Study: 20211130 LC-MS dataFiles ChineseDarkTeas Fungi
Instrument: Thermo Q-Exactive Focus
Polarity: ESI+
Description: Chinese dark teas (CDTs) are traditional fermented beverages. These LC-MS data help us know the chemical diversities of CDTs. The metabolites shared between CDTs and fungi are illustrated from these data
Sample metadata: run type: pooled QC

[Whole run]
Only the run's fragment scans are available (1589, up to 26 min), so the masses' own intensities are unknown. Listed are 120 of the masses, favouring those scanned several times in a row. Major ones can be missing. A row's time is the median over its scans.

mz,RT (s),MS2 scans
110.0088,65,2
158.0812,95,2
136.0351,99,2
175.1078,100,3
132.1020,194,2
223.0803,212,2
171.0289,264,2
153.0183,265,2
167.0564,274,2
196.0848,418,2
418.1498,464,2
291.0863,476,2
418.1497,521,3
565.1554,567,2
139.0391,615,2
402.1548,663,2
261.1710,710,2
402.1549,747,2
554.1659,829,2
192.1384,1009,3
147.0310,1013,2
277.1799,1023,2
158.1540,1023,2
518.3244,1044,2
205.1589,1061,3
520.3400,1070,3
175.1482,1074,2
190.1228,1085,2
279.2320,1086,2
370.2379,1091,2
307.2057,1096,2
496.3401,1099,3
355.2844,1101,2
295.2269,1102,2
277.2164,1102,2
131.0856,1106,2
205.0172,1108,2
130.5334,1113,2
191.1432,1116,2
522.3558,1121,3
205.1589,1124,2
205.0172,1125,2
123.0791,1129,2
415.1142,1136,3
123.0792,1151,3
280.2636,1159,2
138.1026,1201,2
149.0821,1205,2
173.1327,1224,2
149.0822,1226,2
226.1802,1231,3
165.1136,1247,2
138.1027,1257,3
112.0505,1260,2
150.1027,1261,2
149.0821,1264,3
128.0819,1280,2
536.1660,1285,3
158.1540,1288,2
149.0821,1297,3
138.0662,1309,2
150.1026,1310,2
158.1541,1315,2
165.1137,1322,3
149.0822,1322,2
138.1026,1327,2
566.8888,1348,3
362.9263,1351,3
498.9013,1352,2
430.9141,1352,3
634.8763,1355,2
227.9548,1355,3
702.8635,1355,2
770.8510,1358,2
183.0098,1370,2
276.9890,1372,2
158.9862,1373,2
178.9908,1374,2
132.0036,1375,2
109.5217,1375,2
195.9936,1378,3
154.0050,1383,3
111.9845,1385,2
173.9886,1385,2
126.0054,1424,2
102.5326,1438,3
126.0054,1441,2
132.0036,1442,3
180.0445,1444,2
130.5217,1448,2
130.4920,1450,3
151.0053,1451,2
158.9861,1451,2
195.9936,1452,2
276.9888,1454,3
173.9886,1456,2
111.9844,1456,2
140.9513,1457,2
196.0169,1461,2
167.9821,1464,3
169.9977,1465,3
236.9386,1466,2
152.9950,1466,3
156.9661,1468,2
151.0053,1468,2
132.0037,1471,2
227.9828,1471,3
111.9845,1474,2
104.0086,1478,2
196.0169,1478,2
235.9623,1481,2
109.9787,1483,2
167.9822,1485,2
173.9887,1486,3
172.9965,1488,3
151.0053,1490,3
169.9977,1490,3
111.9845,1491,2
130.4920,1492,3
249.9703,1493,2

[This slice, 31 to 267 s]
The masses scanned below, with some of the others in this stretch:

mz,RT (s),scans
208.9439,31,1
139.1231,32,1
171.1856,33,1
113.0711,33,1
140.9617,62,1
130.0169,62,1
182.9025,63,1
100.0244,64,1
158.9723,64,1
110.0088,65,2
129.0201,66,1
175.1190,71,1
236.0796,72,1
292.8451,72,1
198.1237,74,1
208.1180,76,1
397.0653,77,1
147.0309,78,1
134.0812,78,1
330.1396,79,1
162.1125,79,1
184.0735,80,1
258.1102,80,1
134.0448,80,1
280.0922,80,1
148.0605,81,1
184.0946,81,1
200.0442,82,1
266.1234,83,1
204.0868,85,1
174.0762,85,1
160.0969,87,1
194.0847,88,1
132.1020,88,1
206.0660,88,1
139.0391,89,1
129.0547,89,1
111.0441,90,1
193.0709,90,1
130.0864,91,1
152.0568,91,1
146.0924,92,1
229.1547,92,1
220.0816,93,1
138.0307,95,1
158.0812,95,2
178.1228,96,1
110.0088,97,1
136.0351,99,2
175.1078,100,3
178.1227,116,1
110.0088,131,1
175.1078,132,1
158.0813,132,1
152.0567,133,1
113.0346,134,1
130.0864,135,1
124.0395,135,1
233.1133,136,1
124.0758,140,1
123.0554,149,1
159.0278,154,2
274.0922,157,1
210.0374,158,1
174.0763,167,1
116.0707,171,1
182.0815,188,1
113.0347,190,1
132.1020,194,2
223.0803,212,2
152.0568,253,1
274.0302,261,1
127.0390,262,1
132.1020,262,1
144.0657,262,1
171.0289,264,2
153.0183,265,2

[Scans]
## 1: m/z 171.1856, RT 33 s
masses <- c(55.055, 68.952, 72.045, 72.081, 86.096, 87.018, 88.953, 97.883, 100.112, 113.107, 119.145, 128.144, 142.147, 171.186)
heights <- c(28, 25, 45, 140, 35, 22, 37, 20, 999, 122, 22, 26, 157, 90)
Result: Composition C10H23N2+; not identified further.
Peak assignments:
171.186 C10H23N2+ (precursor)
113.107 C6H13N2+ (C4H10 lost)
100.112 C6H14N+ (C4H9N lost)
72.081 C4H10N+ (C6H13N lost)

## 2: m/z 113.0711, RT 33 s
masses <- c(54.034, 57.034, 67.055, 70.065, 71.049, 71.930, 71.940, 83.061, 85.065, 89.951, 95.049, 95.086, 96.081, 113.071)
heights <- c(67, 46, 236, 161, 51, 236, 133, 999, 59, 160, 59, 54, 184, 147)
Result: Ion C5H9N2O+, likely [M+H]+ of C5H8N2O; structure open.
Peak assignments:
113.071 C5H9N2O+ (precursor)
83.061 C4H7N2+ (CH2O lost)
71.049 C4H7O+ (CH2N2 lost)
70.065 C4H8N+ (HNCO lost)
57.034 C3H5O+ (C2H4N2 lost)
54.034 C3H4N+ (C2H5NO lost)

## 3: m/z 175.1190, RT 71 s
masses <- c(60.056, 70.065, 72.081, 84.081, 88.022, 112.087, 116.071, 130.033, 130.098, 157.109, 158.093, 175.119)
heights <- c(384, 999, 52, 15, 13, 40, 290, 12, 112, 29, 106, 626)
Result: Neutral formula C6H14N4O2 ([M+H]+); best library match Arginine, SMILES N=C(N)NCCCC(N)C(=O)O.
Peak assignments:
175.119 C6H15N4O2+ (precursor)
158.093 C6H12N3O2+ (NH3 lost)
130.098 C5H12N3O+ (CH3NO lost)
116.071 C5H10NO2+ (piece *CCCC(N)C(=O)O)
112.087 C5H10N3+ (CH5NO2 lost)
72.081 C4H10N+
70.065 C4H8N+

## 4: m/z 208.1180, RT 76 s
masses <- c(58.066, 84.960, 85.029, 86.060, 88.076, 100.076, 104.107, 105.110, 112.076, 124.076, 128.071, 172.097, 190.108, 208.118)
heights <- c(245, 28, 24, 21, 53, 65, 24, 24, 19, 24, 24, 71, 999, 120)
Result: Ion C8H18NO5+, likely [M+H]+ of C8H17NO5; structure open.
Peak assignments:
208.118 C8H18NO5+ (precursor)
190.108 C8H16NO4+ (H2O lost)
172.097 C8H14NO3+ (2 H2O lost)
100.076 C5H10NO+
88.076 C4H10NO+
58.066 C3H8N+

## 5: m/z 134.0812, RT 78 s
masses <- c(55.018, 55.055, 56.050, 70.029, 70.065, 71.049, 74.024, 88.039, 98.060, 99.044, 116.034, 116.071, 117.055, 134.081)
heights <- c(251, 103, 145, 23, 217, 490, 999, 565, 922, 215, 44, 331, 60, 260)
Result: Ion C5H12NO3+, likely [M+H]+ of C5H11NO3; structure open.
Possible structures for C5H11NO3 [M+H]+ (probability):
5-amino-4-hydroxypentanoic acid, NCC(O)CCC(=O)O (9%)
4-amino-5-hydroxypentanoic acid, NC(CO)CCC(=O)O (5%)
none of these (86%)
Peak assignments:
134.081 C5H12NO3+ (precursor)
117.055 C5H9O3+ (NH3 lost)
116.071 C5H10NO2+ (H2O lost)
99.044 C5H7O2+ (H2O + NH3 lost)
98.060 C5H8NO+ (2 H2O lost)
88.039 C3H6NO2+ (C2H6O lost)
74.024 C2H4NO2+ (C3H8O lost)
71.049 C4H7O+ (CH5NO2 lost)
70.065 C4H8N+ (CH2O2 + H2O lost)
56.050 C3H6N+ (C2H6O3 lost)
55.055 C4H7+ (CH5NO3 lost)
55.018 C3H3O+

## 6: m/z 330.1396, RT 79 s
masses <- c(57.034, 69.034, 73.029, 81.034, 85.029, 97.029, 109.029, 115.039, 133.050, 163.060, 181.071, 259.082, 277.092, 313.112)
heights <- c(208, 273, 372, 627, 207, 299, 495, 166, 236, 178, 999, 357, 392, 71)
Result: Ion C11H24NO10+, likely [M+NH4]+ of C11H20O10; structure open.
Peak assignments:
277.092 C11H17O8+ (2 H2O + NH3 lost)
259.082 C11H15O7+
181.071 C6H13O6+
163.060 C6H11O5+
133.050 C5H9O4+
115.039 C5H7O3+
109.029 C6H5O2+
97.029 C5H5O2+
85.029 C4H5O2+
81.034 C5H5O+
73.029 C3H5O2+
69.034 C4H5O+
57.034 C3H5O+

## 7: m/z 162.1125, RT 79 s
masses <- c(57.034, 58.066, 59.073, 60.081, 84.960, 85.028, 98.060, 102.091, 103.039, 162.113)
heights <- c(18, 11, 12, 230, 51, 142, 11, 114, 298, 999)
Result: Composition C7H16NO3+; not identified further. Class: Organonitrogen compounds.
Peak assignments:
162.113 C7H16NO3+ (precursor)
103.039 C4H7O3+ (C3H9N lost)
102.091 C5H12NO+ (C2H4O2 lost)
85.028 C4H5O2+
60.081 C3H10N+
57.034 C3H5O+

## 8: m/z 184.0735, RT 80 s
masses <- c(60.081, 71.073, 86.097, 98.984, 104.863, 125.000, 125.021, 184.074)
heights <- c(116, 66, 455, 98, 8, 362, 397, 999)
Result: [M]+ of C5H15NO4P: Phosphocholine, C[N+](C)(C)CCOP(=O)([O-])O.
Possible structures for C5H14NO4P [M]+ (probability):
Phosphocholine, C[N+](C)(C)CCOP(=O)([O-])O (94%)
none of these (6%)
Peak assignments:
184.074 C5H15NO4P+ (precursor)
125.000 C2H6O4P+ (C3H9N lost)
98.984 H4O4P+ (C5H11N lost)
86.097 C5H12N+ (H3PO4 lost)
60.081 C3H10N+ protonated trimethylamine

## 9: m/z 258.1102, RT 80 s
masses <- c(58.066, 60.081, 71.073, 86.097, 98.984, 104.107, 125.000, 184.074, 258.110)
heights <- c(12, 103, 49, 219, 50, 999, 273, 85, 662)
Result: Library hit: Glycero-3-phosphocholine; C8H20NO6P; [M+H]+; C[N+](C)(C)CCOP(=O)([O-])OCC(O)CO.
Peak assignments:
258.110 C8H21NO6P+ (precursor)
184.074 C5H15NO4P+ (C3H6O2 lost)
125.000 C2H6O4P+
104.107 C5H14NO+
98.984 H4O4P+
86.097 C5H12N+
60.081 C3H10N+
58.066 C3H8N+

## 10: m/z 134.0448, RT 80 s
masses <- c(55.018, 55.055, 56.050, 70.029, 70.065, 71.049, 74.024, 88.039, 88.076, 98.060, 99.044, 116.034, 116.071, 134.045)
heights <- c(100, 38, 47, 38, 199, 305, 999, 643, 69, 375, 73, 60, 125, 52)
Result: [M+H]+ of C4H7NO4: Aspartic acid, NC(CC(=O)O)C(=O)O.
Possible structures for C4H7NO4 [M+H]+ (probability):
Aspartic acid, NC(CC(=O)O)C(=O)O (94%)
none of these (6%)
Peak assignments:
134.045 C4H8NO4+ (precursor)
116.034 C4H6NO3+ (H2O lost)
88.039 C3H6NO2+ (CH2O2 lost)
74.024 C2H4NO2+ (C2H4O2 lost)
56.050 C3H6N+ (CH2O4 lost)
55.018 C3H3O+ (CH5NO3 lost)

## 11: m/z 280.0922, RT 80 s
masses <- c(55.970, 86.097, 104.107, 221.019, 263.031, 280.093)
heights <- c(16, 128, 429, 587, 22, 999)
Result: Appears at about the same time as scan 9, and the two masses fit one molecule, C8H20NO6P, as [M+H]+ there and [M+Na]+ here. [M+Na]+ of C8H20NO6P: Glycero-3-phosphocholine, C[N+](C)(C)CCOP(=O)([O-])OCC(O)CO.
Possible structures for C8H20NO6P [M+Na]+ (probability):
Glycero-3-phosphocholine, C[N+](C)(C)CCOP(=O)([O-])OCC(O)CO (98%)
none of these (2%)
Peak assignments:
280.093 C8H20NNaO6P+ (precursor)
221.019 C5H11NaO6P+ (piece *CCOP(=O)([O-])OCC(O)CO)
104.107 C5H14NO+ choline
86.097 C5H12N+

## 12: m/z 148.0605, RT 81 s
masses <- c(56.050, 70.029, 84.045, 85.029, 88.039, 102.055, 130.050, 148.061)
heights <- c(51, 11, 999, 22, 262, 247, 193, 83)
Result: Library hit: glutamic acid; C5H9NO4; [M+H]+; NC(CCC(=O)O)C(=O)O.
Peak assignments:
148.061 C5H10NO4+ (precursor)
130.050 C5H8NO3+ (H2O lost)
102.055 C4H8NO2+ (CH2O2 lost)
85.029 C4H5O2+ (CH5NO2 lost)
84.045 C4H6NO+ (CH2O2 + H2O lost)
56.050 C3H6N+ (C2H4O4 lost)

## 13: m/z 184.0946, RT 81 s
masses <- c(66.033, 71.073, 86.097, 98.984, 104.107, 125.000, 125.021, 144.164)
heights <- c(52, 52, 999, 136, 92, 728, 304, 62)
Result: [M+Na]+ of C7H15NO3; best candidate, uncertain: Carnitine, C[N+](C)(C)CC(O)CC(=O)O. This scan alone may not settle the call.
Possible structures for C7H16NO3 [M+Na]+ (probability):
Carnitine, C[N+](C)(C)CC(O)CC(=O)O (67%)
none of these (33%)
Peak assignments:
125.021 C4H6NaO3+ (C3H9N lost)
104.107 C5H14NO+ (C2HNaO2 lost)
86.097 C5H12N+ (C2H3NaO3 lost)
66.033 C4H4N+

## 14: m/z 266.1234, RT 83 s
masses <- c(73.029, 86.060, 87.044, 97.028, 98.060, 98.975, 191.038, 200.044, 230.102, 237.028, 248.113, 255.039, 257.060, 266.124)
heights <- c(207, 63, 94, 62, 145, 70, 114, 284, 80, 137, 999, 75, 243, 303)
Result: Ion C10H20NO7+, likely [M+H]+ of C10H19NO7; structure open.
Possible structures for C10H19NO7 [M+H]+ (probability):
O=C(O)CCCNCC1(O)OCC(O)C(O)C1O (33%)
1-[(3-carboxypropyl)amino]-1-deoxy-fructofuranose, O=C(O)CCCNCC1(O)OC(CO)C(O)C1O (14%)
OC1CNC(COC2OCC(O)C(O)C2O)C1O (4%)
none of these (49%)
Peak assignments:
266.124 C10H20NO7+ (precursor)
248.113 C10H18NO6+ (H2O lost)
230.102 C10H16NO5+ (2 H2O lost)
98.060 C5H8NO+
97.028 C5H5O2+
87.044 C4H7O2+
86.060 C4H8NO+
73.029 C3H5O2+

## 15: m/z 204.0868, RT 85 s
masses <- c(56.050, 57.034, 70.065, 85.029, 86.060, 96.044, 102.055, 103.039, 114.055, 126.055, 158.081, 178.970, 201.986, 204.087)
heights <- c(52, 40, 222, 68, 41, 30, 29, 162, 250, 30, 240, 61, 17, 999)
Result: Composition C8H14NO5+; not identified further.
Peak assignments:
204.087 C8H14NO5+ (precursor)
158.081 C7H12NO3+ (CH2O2 lost)
126.055 C6H8NO2+ (C2H6O3 lost)
114.055 C5H8NO2+ (C3H6O3 lost)
103.039 C4H7O3+
102.055 C4H8NO2+
96.044 C5H6NO+
86.060 C4H8NO+
85.029 C4H5O2+
70.065 C4H8N+
57.034 C3H5O+
56.050 C3H6N+

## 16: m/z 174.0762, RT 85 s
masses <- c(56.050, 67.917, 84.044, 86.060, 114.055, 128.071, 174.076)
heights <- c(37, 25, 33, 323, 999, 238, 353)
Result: Ion C7H12NO4+, likely [M+H]+ of C7H11NO4; structure open.
Possible structures for C7H11NO4 [M+H]+ (probability):
O=C(O)CCN1CCC1C(=O)O (in silico) (17%)
5-carboxymethylproline, O=C(O)CC1CCC(C(=O)O)N1 (4%)
none of these (79%)
Peak assignments:
174.076 C7H12NO4+ (precursor)
128.071 C6H10NO2+ (CH2O2 lost)
114.055 C5H8NO2+ (C2H4O2 lost)
86.060 C4H8NO+ (C3H4O3 lost)

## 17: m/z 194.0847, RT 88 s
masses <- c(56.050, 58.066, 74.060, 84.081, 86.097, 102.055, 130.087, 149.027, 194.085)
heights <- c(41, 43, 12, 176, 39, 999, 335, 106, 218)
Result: Composition C7H16NO3S+; not identified further.
Peak assignments:
194.085 C7H16NO3S+ (precursor)
149.027 C5H9O3S+ (C2H7N lost)
130.087 C6H12NO2+ (CH4OS lost)
102.055 C4H8NO2+ (C3H8OS lost)
84.081 C5H10N+
58.066 C3H8N+
56.050 C3H6N+

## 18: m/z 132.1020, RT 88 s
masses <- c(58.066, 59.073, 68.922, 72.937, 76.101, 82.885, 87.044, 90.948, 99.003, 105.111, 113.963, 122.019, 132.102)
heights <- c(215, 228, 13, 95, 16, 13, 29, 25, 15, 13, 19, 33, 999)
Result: Composition C6H14NO2+; not identified further.
Possible structures (probability):
Alanine betaine, CC(C(=O)[O-])[N+](C)(C)C as [M+H]+ (38%)
Beta-alanine betaine, C[N+](C)(C)CCC(=O)[O-] as [M+H]+ (5%)
(3-hydroxy-2-oxopropyl)-trimethylazanium, C[N+](C)(C)CC(=O)CO as [M]+ (5%)
(1-hydroxy-2-oxopropyl)-trimethylazanium, CC(=O)C(O)[N+](C)(C)C as [M]+ (4%)
none of these (48%)
Peak assignments:
132.102 C6H14NO2+ (precursor)
87.044 C4H7O2+ (C2H7N lost)
58.066 C3H8N+ (C3H6O2 lost)

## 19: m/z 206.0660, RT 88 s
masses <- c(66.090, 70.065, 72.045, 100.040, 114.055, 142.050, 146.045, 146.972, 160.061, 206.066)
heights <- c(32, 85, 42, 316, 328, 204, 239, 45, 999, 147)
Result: Ion C7H12NO6+, likely [M+H]+ of C7H11NO6; structure open.
Peak assignments:
206.066 C7H12NO6+ (precursor)
160.061 C6H10NO4+ (CH2O2 lost)
146.045 C5H8NO4+ (C2H4O2 lost)
142.050 C6H8NO3+ (CH2O2 + H2O lost)
114.055 C5H8NO2+ (C2H4O4 lost)
100.040 C4H6NO2+
72.045 C3H6NO+
70.065 C4H8N+

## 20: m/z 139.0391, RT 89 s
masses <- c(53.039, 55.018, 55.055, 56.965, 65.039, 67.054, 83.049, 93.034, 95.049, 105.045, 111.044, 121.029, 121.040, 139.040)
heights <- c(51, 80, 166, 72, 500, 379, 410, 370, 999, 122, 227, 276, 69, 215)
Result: Composition C7H7O3+; not identified further. Possibly formed in the source.
Peak assignments:
139.040 C7H7O3+ (precursor)
121.029 C7H5O2+ (H2O lost)
111.044 C6H7O2+ (CO lost)
95.049 C6H7O+ (CO2 lost)
93.034 C6H5O+ (CH2O2 lost)
83.049 C5H7O+ (C2O2 lost)
67.054 C5H7+ (C2O3 lost)
65.039 C5H5+ (C2H2O3 lost)
55.055 C4H7+ (C3O3 lost)
55.018 C3H3O+ (C4H4O2 lost)
53.039 C4H5+ (C3H2O3 lost)

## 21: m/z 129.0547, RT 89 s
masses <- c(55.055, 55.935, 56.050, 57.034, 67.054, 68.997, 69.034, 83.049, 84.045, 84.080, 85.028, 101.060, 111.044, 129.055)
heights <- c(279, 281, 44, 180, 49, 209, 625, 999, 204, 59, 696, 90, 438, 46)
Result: Composition C6H9O3+; not identified further. Possibly formed in the source.
Peak assignments:
129.055 C6H9O3+ (precursor)
111.044 C6H7O2+ (H2O lost)
101.060 C5H9O2+ (CO lost)
85.028 C4H5O2+ (C2H4O lost)
83.049 C5H7O+ (CH2O2 lost)
69.034 C4H5O+ (C2H4O2 lost)
68.997 C3HO2+ (C3H8O lost)
67.054 C5H7+ (CH2O3 lost)
57.034 C3H5O+ (C3H4O2 lost)
55.055 C4H7+ (C2H2O3 lost)

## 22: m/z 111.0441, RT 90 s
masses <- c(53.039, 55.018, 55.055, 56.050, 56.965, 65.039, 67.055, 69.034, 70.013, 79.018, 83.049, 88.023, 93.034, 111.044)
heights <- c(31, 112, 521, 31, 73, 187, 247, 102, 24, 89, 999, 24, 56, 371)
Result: Composition C6H7O2+; not identified further.
Peak assignments:
111.044 C6H7O2+ (precursor)
93.034 C6H5O+ (H2O lost)
83.049 C5H7O+ (CO lost)
79.018 C5H3O+ (CH4O lost)
69.034 C4H5O+ (C2H2O lost)
67.055 C5H7+ (CO2 lost)
65.039 C5H5+ (CH2O2 lost)
55.055 C4H7+ (C2O2 lost)
55.018 C3H3O+ (C3H4O lost)

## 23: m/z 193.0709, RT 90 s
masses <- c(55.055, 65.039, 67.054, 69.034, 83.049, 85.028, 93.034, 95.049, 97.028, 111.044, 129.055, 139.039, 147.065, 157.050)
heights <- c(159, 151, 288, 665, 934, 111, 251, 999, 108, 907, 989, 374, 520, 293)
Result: C7H12O6, seen as [M+H]+. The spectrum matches Quinic acid, O=C(O)C1(O)CC(O)C(O)C(O)C1 (MSI level 2).
Peak assignments:
157.050 C7H9O4+ (2 H2O lost)
147.065 C6H11O4+ (CH2O2 lost)
139.039 C7H7O3+ (3 H2O lost)
129.055 C6H9O3+ (CH2O2 + H2O lost)
111.044 C6H7O2+
97.028 C5H5O2+
95.049 C6H7O+
93.034 C6H5O+
85.028 C4H5O2+
83.049 C5H7O+
69.034 C4H5O+
67.054 C5H7+
65.039 C5H5+
55.055 C4H7+

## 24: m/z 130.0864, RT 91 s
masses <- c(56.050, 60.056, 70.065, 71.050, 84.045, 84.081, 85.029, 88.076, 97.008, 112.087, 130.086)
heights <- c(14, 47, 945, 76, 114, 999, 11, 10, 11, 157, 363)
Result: Composition C6H12NO2+; not identified further. Possibly formed in the source.
Peak assignments:
130.086 C6H12NO2+ (precursor)
84.081 C5H10N+ (CH2O2 lost)
84.045 C4H6NO+ (C2H6O lost)
71.050 C4H7O+ (C2H5NO lost)
70.065 C4H8N+ (C2H4O2 lost)

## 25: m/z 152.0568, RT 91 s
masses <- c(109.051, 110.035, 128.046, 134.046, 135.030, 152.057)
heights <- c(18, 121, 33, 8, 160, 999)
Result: C5H5N5O, seen as [M+H]+. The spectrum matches guanine, c1(N)nc(=O)c2[nH]cnc2[nH]1 (MSI level 2).
Peak assignments:
152.057 C5H6N5O+ (precursor)
135.030 C5H3N4O+ (NH3 lost)
134.046 C5H4N5+ (H2O lost)
110.035 C4H4N3O+ (CH2N2 lost)
109.051 C4H5N4+ (HNCO lost)

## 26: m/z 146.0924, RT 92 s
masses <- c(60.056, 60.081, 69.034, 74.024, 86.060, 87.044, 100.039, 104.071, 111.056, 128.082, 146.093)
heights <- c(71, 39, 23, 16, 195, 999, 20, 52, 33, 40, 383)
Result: [M+H]+, C5H11N3O2, N=C(N)NCCCC(=O)O, 4-guanidinobutanoic acid [level 2].
Peak assignments:
146.093 C5H12N3O2+ (precursor)
128.082 C5H10N3O+ (H2O lost)
111.056 C5H7N2O+ (H2O + NH3 lost)
104.071 C4H10NO2+ (CH2N2 lost)
87.044 C4H7O2+ (piece *CCCC(=O)O)
86.060 C4H8NO+ (CH4N2O lost)
69.034 C4H5O+ (CH7N3O lost)
60.081 C3H10N+ (C2H2N2O2 lost)

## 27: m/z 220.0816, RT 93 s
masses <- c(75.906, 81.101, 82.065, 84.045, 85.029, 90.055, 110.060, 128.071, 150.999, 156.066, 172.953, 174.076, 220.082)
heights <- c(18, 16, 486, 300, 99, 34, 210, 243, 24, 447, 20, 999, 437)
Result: Level 2: C8H13NO6 | [M+H]+ | CC(NC(CCC(=O)O)C(=O)O)C(=O)O.
Peak assignments:
220.082 C8H14NO6+ (precursor)
174.076 C7H12NO4+ (CH2O2 lost)
156.066 C7H10NO3+ (CH2O2 + H2O lost)
128.071 C6H10NO2+ (C2H4O4 lost)
110.060 C6H8NO+
90.055 C3H8NO2+
85.029 C4H5O2+
84.045 C4H6NO+
82.065 C5H8N+

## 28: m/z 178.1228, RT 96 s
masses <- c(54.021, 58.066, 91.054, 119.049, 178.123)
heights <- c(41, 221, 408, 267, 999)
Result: Ion C11H16NO+, likely [M+H]+ of C11H15NO; structure open.
Peak assignments:
178.123 C11H16NO+ (precursor)
119.049 C8H7O+ (C3H9N lost)
91.054 C7H7+ (C4H9NO lost)
58.066 C3H8N+

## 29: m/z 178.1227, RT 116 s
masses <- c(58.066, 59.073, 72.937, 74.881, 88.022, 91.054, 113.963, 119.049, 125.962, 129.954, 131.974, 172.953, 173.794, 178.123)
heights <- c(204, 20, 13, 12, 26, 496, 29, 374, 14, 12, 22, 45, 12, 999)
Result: Composition C11H16NO+; not identified further.
Possible structures for C11H16NO [M]+ (probability):
(3-formylphenyl)methyl-trimethylazanium, C[N+](C)(C)Cc1cccc(C=O)c1 (34%)
(2-formylphenyl)methyl-trimethylazanium, C[N+](C)(C)Cc1ccccc1C=O (27%)
trimethyl(phenacyl)azanium, C[N+](C)(C)CC(=O)c1ccccc1 (16%)
(4-formylphenyl)methyl-trimethylazanium, C[N+](C)(C)Cc1ccc(C=O)cc1 (4%)
none of these (19%)
Peak assignments:
178.123 C11H16NO+ (precursor)
119.049 C8H7O+ (C3H9N lost)
91.054 C7H7+ (C4H9NO lost)
58.066 C3H8N+

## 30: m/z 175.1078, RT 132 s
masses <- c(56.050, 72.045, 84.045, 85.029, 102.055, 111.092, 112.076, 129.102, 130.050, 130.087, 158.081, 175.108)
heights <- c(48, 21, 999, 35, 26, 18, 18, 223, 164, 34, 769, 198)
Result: [M+H]+ of Theanine (C7H14N2O3); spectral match. CCN=C(O)CCC(N)C(=O)O Alternative with the same formula: N-Alpha-Acetyl-Ornithine (CC(=O)NC(CCCN)C(=O)O).
Peak assignments:
175.108 C7H15N2O3+ (precursor)
158.081 C7H12NO3+ (NH3 lost)
130.087 C6H12NO2+ (CH3NO lost)
130.050 C5H8NO3+ (C2H7N lost)
129.102 C6H13N2O+ (CH2O2 lost)
112.076 C6H10NO+ (CH5NO2 lost)
111.092 C6H11N2+ (CH2O2 + H2O lost)
102.055 C4H8NO2+ (C3H7NO lost)
85.029 C4H5O2+ (C3H10N2O lost)
84.045 C4H6NO+ (C3H9NO2 lost)
72.045 C3H6NO+
56.050 C3H6N+

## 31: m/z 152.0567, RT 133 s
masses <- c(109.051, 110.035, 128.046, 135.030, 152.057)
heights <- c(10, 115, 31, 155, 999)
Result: Composition C5H6N5O+; not identified further.
Peak assignments:
152.057 C5H6N5O+ (precursor)
135.030 C5H3N4O+ (NH3 lost)
110.035 C4H4N3O+ (CH2N2 lost)
109.051 C4H5N4+ (HNCO lost)

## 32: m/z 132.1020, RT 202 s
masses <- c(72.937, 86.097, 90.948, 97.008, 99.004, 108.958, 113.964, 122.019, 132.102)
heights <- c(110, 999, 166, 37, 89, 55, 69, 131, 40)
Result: Ion C6H14NO2+, likely [M+H]+ of C6H13NO2; structure open.
Possible structures for C6H13NO2 [M+H]+ (probability):
Leucine, CC(C)CC(N)C(=O)O (29%)
Isoleucine, CCC(C)C(N)C(=O)O (12%)
Norleucine, CCCCC(N)C(=O)O (5%)
none of these (54%)
Peak assignments:
132.102 C6H14NO2+ (precursor)
86.097 C5H12N+ (CH2O2 lost)

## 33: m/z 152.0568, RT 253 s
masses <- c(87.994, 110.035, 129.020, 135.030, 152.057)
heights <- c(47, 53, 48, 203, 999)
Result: Composition C5H6N5O+; not identified further.
Peak assignments:
152.057 C5H6N5O+ (precursor)
135.030 C5H3N4O+ (NH3 lost)
110.035 C4H4N3O+ (CH2N2 lost)

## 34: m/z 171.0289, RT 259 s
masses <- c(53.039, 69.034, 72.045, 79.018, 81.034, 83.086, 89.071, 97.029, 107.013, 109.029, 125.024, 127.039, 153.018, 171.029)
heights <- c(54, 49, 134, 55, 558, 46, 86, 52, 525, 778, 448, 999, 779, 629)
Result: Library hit: Gallic acid; C7H6O5; [M+H]+; O=C(O)c1cc(O)c(O)c(O)c1.
Peak assignments:
171.029 C7H7O5+ (precursor)
153.018 C7H5O4+ (H2O lost)
127.039 C6H7O3+ (CO2 lost)
125.024 C6H5O3+ (CH2O2 lost)
109.029 C6H5O2+ (CH2O3 lost)
97.029 C5H5O2+ (C2H2O3 lost)
81.034 C5H5O+ (C2H2O4 lost)
69.034 C4H5O+
53.039 C4H5+

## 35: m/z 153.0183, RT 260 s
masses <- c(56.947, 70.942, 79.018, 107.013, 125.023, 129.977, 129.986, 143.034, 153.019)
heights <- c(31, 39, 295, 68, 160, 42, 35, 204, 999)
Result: Comes out with scan 34, and together they fit one molecule, C7H6O5, as [M+H]+ there and [M+H-H2O]+ here. [M+H-H2O]+ of C7H6O5: Gallic acid, O=C(O)c1cc(O)c(O)c(O)c1.
Possible structures for C7H6O5 [M+H-H2O]+ (probability):
Gallic acid, O=C(O)c1cc(O)c(O)c(O)c1 (94%)
none of these (6%)
Peak assignments:
153.019 C7H5O4+ (precursor)
125.023 C6H5O3+ (CO lost)
79.018 C5H3O+ (C2H2O3 lost)

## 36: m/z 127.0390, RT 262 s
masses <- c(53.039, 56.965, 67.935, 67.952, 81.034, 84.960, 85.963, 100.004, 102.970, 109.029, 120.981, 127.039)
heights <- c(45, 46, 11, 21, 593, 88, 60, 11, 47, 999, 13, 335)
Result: Composition C6H7O3+; not identified further. Possibly formed in the source.
Peak assignments:
127.039 C6H7O3+ (precursor)
109.029 C6H5O2+ (H2O lost)
81.034 C5H5O+ (CH2O2 lost)
53.039 C4H5+ (C2H2O3 lost)

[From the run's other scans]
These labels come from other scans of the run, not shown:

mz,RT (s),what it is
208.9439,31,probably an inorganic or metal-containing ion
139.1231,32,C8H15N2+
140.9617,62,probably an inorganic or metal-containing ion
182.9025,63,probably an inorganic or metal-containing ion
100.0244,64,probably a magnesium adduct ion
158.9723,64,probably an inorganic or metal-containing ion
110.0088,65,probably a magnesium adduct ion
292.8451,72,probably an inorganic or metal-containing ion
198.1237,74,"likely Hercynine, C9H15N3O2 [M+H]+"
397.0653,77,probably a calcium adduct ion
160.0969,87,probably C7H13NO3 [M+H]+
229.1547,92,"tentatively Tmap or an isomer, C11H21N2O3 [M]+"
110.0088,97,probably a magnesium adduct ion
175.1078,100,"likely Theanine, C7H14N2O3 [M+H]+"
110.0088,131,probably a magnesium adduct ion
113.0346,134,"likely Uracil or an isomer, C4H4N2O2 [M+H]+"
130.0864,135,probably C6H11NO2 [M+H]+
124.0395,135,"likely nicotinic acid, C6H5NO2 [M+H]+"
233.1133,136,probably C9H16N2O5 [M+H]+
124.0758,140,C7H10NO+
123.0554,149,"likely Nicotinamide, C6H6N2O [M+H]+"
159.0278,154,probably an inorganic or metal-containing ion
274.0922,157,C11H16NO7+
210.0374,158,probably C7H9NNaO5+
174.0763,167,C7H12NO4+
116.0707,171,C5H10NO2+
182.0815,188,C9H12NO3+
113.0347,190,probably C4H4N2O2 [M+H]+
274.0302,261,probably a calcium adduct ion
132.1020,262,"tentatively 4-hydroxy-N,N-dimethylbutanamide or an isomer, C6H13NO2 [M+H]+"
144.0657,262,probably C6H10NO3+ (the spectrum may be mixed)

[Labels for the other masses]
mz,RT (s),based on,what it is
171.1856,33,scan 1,C10H23N2+
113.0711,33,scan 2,probably C5H8N2O [M+H]+
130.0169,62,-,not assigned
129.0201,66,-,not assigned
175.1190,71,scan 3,"putatively Arginine, C6H14N4O2 [M+H]+"
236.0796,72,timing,probably [M+K]+ of the molecule that gives 198.1237 (likely Hercynine)
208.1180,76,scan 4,probably C8H17NO5 [M+H]+
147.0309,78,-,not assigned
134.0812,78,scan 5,probably C5H11NO3 [M+H]+
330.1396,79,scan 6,probably C11H20O10 [M+NH4]+
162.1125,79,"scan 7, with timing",probably [M+H]+ of the molecule that gives 184.0946 (tentatively Carnitine)
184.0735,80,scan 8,"Phosphocholine, C5H15NO4P [M]+"
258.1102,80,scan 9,"putatively Glycero-3-phosphocholine, C8H20NO6P [M+H]+"
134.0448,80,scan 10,"Aspartic acid, C4H7NO4 [M+H]+"
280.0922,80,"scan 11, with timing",probably [M+Na]+ of the molecule that gives 258.1102 (putatively Glycero-3-phosphocholine)
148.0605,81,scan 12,"putatively glutamic acid, C5H9NO4 [M+H]+"
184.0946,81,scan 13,"tentatively Carnitine, C7H15NO3 [M+Na]+"
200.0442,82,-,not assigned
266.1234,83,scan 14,probably C10H19NO7 [M+H]+
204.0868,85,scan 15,C8H14NO5+
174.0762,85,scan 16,probably C7H11NO4 [M+H]+
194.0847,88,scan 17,C7H16NO3S+
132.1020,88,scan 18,C6H14NO2+
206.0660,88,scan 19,probably C7H11NO6 [M+H]+
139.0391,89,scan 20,C7H7O3+
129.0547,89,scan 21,C6H9O3+
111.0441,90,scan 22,C6H7O2+
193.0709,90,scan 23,"putatively Quinic acid, C7H12O6 [M+H]+"
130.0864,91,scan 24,C6H12NO2+
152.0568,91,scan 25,"putatively guanine, C5H5N5O [M+H]+"
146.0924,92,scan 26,"putatively 4-guanidinobutanoic acid, C5H11N3O2 [M+H]+"
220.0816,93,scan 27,"putatively CC(NC(CCC(=O)O)C(=O)O)C(=O)O, C8H13NO6 [M+H]+"
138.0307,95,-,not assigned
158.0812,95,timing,probably [M+H-NH3]+ of the molecule that gives 175.1078 (likely Theanine)
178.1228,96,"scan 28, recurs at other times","probably C11H15NO [M+H]+ (perhaps background, or a peak's tail)"
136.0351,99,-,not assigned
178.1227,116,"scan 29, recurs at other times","C11H16NO+ (perhaps background, or a peak's tail)"
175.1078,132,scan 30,"putatively Theanine or an isomer, C7H14N2O3 [M+H]+"
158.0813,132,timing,probably [M+H-NH3]+ of the molecule that gives 175.1078 (putatively Theanine or an isomer)
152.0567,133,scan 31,C5H6N5O+
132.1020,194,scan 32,probably C6H13NO2 [M+H]+
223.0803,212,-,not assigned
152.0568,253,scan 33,C5H6N5O+
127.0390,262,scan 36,C6H7O3+
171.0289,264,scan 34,"putatively Gallic acid, C7H6O5 [M+H]+"
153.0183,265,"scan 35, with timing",probably [M+H-H2O]+ of the molecule that gives 171.0289 (putatively Gallic acid)

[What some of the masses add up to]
- At 74 s, 2 masses probably come from one molecule, likely Hercynine (C9H15N3O2): 198.1237 [M+H]+ and 236.0796 [M+K]+.
- At 80 s, 2 masses probably come from one molecule, putatively Glycero-3-phosphocholine (C8H20NO6P): 258.1102 [M+H]+ and 280.0922 [M+Na]+.
- At 81 s, 2 masses probably come from one molecule, tentatively Carnitine (C7H15NO3): 184.0946 [M+Na]+ and 162.1125 [M+H]+.
- At 100 s, 2 masses probably come from one molecule, likely Theanine (C7H14N2O3): 175.1078 [M+H]+ and 158.0812 [M+H-NH3]+.
- At 132 s, 2 masses probably come from one molecule, putatively Theanine or an isomer (C7H14N2O3): 175.1078 [M+H]+ and 158.0813 [M+H-NH3]+.
- At 264 s, 2 masses probably come from one molecule, putatively Gallic acid (C7H6O5): 171.0289 [M+H]+ and 153.0183 [M+H-H2O]+.